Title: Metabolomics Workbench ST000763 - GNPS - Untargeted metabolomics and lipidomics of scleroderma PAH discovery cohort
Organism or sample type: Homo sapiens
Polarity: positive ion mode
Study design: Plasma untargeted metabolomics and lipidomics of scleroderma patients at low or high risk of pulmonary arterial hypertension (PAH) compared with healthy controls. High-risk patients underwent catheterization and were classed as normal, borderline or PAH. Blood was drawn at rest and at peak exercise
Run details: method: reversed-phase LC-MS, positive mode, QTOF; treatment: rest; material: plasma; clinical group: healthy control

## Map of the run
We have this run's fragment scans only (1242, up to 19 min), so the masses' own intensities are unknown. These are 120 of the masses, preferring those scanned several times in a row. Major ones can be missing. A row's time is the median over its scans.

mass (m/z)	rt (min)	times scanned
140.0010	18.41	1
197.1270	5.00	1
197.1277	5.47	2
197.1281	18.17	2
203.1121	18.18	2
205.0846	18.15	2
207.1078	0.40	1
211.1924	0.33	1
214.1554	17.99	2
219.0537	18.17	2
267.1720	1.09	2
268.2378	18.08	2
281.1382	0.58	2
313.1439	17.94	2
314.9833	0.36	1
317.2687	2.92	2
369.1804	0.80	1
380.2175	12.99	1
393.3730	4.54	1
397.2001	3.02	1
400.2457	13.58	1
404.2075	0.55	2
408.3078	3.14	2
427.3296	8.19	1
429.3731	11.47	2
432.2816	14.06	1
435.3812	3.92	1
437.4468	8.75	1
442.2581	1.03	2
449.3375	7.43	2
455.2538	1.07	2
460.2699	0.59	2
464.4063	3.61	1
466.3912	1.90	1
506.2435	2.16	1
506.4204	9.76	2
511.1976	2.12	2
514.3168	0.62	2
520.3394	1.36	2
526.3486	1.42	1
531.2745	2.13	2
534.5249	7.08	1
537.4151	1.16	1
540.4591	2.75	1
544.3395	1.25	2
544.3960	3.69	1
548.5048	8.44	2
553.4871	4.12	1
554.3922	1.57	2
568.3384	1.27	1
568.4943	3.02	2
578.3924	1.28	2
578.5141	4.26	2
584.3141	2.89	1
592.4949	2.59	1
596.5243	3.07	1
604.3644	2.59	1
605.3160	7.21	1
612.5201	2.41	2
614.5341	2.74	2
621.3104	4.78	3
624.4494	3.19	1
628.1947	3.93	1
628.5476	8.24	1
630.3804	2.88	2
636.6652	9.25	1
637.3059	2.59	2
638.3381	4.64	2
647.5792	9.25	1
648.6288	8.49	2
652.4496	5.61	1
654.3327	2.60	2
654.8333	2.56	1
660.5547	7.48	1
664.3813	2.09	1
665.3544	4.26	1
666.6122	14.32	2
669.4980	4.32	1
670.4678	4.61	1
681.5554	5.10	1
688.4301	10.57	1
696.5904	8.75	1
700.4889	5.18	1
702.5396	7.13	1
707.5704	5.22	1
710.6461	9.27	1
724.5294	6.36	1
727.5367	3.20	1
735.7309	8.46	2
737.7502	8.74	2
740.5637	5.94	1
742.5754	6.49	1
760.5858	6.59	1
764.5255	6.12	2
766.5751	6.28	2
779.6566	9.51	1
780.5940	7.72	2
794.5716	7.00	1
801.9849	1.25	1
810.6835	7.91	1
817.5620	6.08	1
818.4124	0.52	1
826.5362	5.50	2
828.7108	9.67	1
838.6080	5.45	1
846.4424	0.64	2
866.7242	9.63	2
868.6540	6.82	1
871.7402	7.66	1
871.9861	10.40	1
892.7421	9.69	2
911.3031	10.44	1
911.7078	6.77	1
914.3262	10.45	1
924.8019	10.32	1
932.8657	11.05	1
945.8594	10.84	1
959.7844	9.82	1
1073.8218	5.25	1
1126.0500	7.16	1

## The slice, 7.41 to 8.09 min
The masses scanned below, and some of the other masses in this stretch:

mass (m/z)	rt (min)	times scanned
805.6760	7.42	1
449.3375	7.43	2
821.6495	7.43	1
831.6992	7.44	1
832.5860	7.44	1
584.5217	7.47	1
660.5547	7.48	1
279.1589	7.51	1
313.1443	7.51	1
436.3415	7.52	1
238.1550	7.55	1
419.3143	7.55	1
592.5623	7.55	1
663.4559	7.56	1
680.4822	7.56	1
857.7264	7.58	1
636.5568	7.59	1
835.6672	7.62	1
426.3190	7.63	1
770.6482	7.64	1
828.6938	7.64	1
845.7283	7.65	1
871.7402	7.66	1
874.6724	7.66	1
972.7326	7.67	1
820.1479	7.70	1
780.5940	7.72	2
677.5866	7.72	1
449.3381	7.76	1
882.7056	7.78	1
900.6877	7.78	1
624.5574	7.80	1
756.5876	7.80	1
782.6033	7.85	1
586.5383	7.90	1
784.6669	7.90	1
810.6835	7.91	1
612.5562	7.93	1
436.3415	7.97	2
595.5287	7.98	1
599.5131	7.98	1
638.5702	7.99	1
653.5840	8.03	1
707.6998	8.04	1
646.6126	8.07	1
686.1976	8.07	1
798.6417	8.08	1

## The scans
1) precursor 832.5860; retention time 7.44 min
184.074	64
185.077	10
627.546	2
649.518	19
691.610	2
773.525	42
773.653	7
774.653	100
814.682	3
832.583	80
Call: Ion formula probably C46H84NNaO8P+. This scan alone may not settle the call.

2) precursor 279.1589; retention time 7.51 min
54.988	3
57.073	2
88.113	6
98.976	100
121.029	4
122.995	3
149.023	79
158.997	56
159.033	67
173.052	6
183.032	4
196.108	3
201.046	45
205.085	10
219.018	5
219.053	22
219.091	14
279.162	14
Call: Reads as calcium adduct ion (CaC10H27N2O4+). Estimated probability 0.73.

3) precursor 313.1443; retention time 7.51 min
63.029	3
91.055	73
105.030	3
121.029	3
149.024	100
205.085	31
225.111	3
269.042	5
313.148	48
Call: [M+H]+ of C19H20O4; probably Benzyl butyl phthalate, CCCCOC(=O)c1ccccc1C(=O)OCc1ccccc1 or a near isomer. Estimated probability 0.80. Class: Benzene and substituted derivatives. This scan alone may not settle the call.
Annotated peaks: 91.055: C7H7+; 149.024: C8H5O3+; 205.085: C12H13O3+

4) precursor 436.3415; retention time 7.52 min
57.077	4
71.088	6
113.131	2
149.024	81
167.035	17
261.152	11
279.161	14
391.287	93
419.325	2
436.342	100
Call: Composition C26H46NO4+; not identified further. This scan alone may not settle the call. Estimated probability 0.92.
Structure candidates for C26H42O4 [M+NH4]+, most likely first: Diisononyl phthalate, CC(C)CCCCCCOC(=O)c1ccccc1C(=O)OCCCCCCC(C)C: 38%; Dinonyl phthalate, CCCCCCCCCOC(=O)c1ccccc1C(=O)OCCCCCCCCC: 4%; Octyl decyl phthalate, CCCCCCCCCCOC(=O)c1ccccc1C(=O)OCCCCCCCC: 4%; 2-octadecoxycarbonylbenzoic acid, CCCCCCCCCCCCCCCCCCOC(=O)c1ccccc1C(=O)O: 3%; other: 51%
Annotated peaks: 149.024: C8H5O3+; 167.035: C8H7O4+; 391.287: C24H39O4+ (C2H7N lost); 436.342: C26H46NO4+ (precursor)

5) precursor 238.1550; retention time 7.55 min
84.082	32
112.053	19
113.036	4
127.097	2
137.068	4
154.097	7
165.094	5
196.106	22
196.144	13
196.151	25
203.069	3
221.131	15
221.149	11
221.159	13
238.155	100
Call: C12H20N3O2+; most likely C12H19N3O2 as [M+H]+. No structure assigned.

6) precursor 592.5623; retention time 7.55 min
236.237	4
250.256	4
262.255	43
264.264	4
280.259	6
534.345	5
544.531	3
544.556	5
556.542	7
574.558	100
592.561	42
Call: A weak lead: Cer 38:2;O2, C38H73NO3, [M+H]+. Estimated probability 0.59.
Annotated peaks: 262.255: C18H32N+; 574.558: C38H72NO2+ (H2O lost); 592.561: C38H74NO3+ (precursor)

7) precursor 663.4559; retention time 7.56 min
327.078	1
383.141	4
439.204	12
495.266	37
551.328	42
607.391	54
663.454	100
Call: Tris(2,4-di-tert-butylphenyl)phosphate, C42H63O4P, [M+H]+, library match (level 2). SMILES CC(C)(C)c1cc(C(C)(C)C)ccc1OP(=O)(Oc1ccc(C(C)(C)C)cc1C(C)(C)C)Oc1ccc(C(C)(C)C)cc1C(C)(C)C.
Annotated peaks: 383.141: C22H24O4P+; 439.204: C26H32O4P+; 495.266: C30H40O4P+; 551.328: C34H48O4P+; 607.391: C38H56O4P+ (C4H8 lost); 663.454: C42H64O4P+ (precursor)

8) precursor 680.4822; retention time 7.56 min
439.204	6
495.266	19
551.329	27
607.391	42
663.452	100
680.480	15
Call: Comes out with scan 7, and together they fit one molecule, C42H63O4P, as [M+H]+ there and [M+NH4]+ here. [M+NH4]+ of C42H63O4P, probably Tris(2,4-di-tert-butylphenyl)phosphate, CC(C)(C)c1ccc(OP(=O)(Oc2ccc(C(C)(C)C)cc2C(C)(C)C)Oc2ccc(C(C)(C)C)cc2C(C)(C)C)c(C(C)(C)C)c1. Estimated probability 0.73. Class: Organic phosphoric acids and derivatives.
Structure candidates for C42H63O4P [M+NH4]+, most likely first: Tris(2,4-di-tert-butylphenyl)phosphate, CC(C)(C)c1ccc(OP(=O)(Oc2ccc(C(C)(C)C)cc2C(C)(C)C)Oc2ccc(C(C)(C)C)cc2C(C)(C)C)c(C(C)(C)C)c1: 73%; tris(3,5-ditert-butylphenyl) phosphate, CC(C)(C)c1cc(OP(=O)(Oc2cc(C(C)(C)C)cc(C(C)(C)C)c2)Oc2cc(C(C)(C)C)cc(C(C)(C)C)c2)cc(C(C)(C)C)c1: 4%; other: 23%
Annotated peaks: 439.204: C26H32O4P+; 495.266: C30H40O4P+; 551.329: C34H48O4P+; 607.391: C38H56O4P+ (C4H11N lost); 663.452: C42H64O4P+ (NH3 lost); 680.480: C42H67NO4P+ (precursor)

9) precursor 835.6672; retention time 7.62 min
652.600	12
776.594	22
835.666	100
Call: Lipid SM 42:2;O2 (C47H93N2O6P, [M+Na]+); chains and positions are not fixed. Estimated probability 0.95.
Annotated peaks: 652.600: C42H79NNaO2+; 776.594: C44H84NNaO6P+ (C3H9N lost); 835.666: C47H93N2NaO6P+ (precursor)

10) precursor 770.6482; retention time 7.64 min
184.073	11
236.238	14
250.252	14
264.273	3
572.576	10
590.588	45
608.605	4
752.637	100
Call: Ion formula probably C45H88NO8+.

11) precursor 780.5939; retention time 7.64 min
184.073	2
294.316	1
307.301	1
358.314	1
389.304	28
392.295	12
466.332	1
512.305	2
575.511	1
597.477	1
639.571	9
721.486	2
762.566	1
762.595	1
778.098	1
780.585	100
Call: The ion is best explained as C45H83NO7P+.
Annotated peaks: 184.073: C5H15NO4P+; 294.316: C20H40N+; 307.301: C21H39O+; 389.304: C25H41O3+; 639.571: C43H75O3+; 780.585: C45H83NO7P+ (precursor)

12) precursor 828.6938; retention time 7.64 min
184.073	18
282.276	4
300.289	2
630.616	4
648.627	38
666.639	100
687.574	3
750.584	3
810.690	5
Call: C48H94NO9+; most likely C48H93NO9 as [M+H]+. No structure assigned. Estimated probability 0.97. Class: Sphingolipids.
Annotated peaks: 648.627: C42H82NO3+; 666.639: C42H84NO4+

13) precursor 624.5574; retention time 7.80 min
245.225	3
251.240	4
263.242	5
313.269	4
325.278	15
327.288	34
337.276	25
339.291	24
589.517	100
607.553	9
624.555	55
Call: Composition C38H74NO5+; not identified further. Estimated probability 1.00.
Annotated peaks: 325.278: C23H35N+•; 339.291: C21H39O3+; 589.517: C38H69O4+ (H2O + NH3 lost); 624.555: C38H74NO5+ (precursor)

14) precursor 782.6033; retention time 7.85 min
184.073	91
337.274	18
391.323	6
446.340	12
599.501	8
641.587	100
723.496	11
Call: Level 4: C45H85NO7P+.
Annotated peaks: 184.073: C5H15NO4P+; 337.274: C21H37O3+; 391.323: C25H43O3+; 446.340: C24H49NO4P+; 599.501: C39H67O4+; 641.587: C43H77O3+

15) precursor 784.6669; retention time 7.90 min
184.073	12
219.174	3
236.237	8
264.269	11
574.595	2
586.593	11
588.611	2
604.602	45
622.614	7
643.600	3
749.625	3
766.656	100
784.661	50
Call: [M+H]+ of C46H89NO8. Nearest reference: HexCer 40:1;O2; the fit is partial. Sum composition; the individual chains are not resolved.
Annotated peaks: 264.269: C18H34N+; 604.602: C40H78NO2+; 643.600: C43H79O3+; 766.656: C46H88NO7+ (H2O lost); 784.661: C46H90NO8+ (precursor)

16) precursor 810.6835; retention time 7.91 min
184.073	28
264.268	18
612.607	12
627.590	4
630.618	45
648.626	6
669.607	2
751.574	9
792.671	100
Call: A weak lead: HexCer 42:2;O2, C48H91NO8, [M+H]+. Estimated probability 0.55.
Annotated peaks: 264.268: C18H34N+; 612.607: C42H78NO+; 630.618: C42H80NO2+; 792.671: C48H90NO7+ (H2O lost)

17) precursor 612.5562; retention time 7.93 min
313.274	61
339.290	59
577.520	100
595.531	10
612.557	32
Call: [M+NH4]+ of DG 16:0_18:1, C37H70O5 (rule-based lipid annotation).
Annotated peaks: 313.274: C19H37O3+; 339.290: C21H39O3+; 577.520: C37H69O4+ (H2O + NH3 lost); 595.531: C37H71O5+ (NH3 lost); 612.557: C37H74NO5+ (precursor)

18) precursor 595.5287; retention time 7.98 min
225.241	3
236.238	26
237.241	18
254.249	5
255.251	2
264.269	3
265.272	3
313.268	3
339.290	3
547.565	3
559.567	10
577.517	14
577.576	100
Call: Appears at about the same time as scan 17, and the two masses fit one molecule, C37H70O5, as [M+NH4]+ there and [M+H]+ here. So this ion is probably C37H71O5+.

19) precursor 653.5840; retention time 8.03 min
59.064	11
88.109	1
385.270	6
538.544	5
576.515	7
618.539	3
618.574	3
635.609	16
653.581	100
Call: Likely inorganic or metal-containing ion. Estimated probability 0.65.

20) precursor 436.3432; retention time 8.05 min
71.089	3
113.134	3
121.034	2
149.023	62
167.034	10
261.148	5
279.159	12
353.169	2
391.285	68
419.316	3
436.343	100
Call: C26H46NO4+; most likely C26H42O4 as [M+NH4]+. No structure assigned. Estimated probability 0.94. Class: Benzene and substituted derivatives.
Annotated peaks: 149.023: C8H5O3+; 167.034: C8H7O4+; 279.159: C16H23O4+; 391.285: C24H39O4+ (C2H7N lost); 436.343: C26H46NO4+ (precursor)

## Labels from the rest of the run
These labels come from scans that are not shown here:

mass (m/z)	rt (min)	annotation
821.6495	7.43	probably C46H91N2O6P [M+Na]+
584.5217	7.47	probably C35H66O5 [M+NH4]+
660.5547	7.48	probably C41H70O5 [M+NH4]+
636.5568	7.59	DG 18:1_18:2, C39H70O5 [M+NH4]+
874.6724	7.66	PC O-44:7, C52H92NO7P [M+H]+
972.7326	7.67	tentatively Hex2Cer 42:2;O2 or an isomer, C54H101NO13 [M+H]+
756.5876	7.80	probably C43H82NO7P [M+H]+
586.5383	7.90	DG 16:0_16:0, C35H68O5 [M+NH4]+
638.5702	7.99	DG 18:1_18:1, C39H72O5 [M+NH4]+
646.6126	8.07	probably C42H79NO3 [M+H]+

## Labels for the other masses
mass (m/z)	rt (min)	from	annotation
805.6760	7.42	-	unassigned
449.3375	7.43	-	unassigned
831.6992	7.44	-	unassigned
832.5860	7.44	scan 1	tentatively C46H84NNaO8P+
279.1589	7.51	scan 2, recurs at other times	probably a calcium adduct ion (perhaps background, or a peak's tail)
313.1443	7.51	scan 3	likely Benzyl butyl phthalate or an isomer, C19H20O4 [M+H]+, usually a lab contaminant
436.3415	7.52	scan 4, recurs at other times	probably C26H46NO4+ (perhaps background, or a peak's tail)
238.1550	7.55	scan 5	probably C12H19N3O2 [M+H]+
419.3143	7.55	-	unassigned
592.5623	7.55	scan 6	tentatively Cer 38:2;O2, C38H73NO3 [M+H]+
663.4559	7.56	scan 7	putatively Tris(2,4-di-tert-butylphenyl)phosphate, C42H63O4P [M+H]+, usually a lab contaminant
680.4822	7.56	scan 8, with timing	probably [M+NH4]+ of the molecule that gives 663.4559 (putatively Tris(2,4-di-tert-butylphenyl)phosphate), usually a lab contaminant
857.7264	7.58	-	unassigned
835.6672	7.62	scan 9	SM 42:2;O2, C47H93N2O6P [M+Na]+
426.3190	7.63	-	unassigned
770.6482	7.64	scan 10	tentatively C45H88NO8+
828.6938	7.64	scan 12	probably C48H93NO9 [M+H]+
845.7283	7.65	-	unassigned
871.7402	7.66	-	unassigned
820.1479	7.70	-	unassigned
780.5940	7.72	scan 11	C45H83NO7P+
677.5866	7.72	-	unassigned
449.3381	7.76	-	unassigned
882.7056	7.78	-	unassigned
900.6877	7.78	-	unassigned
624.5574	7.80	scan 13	C38H74NO5+
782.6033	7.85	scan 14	C45H85NO7P+
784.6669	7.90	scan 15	tentatively HexCer 40:1;O2 or an isomer, C46H89NO8 [M+H]+
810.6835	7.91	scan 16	tentatively HexCer 42:2;O2, C48H91NO8 [M+H]+
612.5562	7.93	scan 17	DG 16:0_18:1, C37H70O5 [M+NH4]+
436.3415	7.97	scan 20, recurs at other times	probably C26H42O4 [M+NH4]+ (perhaps background, or a peak's tail)
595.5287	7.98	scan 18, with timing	probably [M+H]+ of the molecule that gives 612.5562 (DG 16:0_18:1)
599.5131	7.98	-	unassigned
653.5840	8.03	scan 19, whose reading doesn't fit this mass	unassigned
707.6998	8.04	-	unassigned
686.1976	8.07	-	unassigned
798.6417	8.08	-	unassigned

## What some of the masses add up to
- At 7.56 min, 2 masses probably come from one molecule, putatively Tris(2,4-di-tert-butylphenyl)phosphate (C42H63O4P), usually a lab contaminant: 663.4559 [M+H]+ and 680.4822 [M+NH4]+.
- At 7.93 min, 2 masses probably come from one molecule, DG 16:0_18:1 (C37H70O5): 612.5562 [M+NH4]+ and 595.5287 [M+H]+.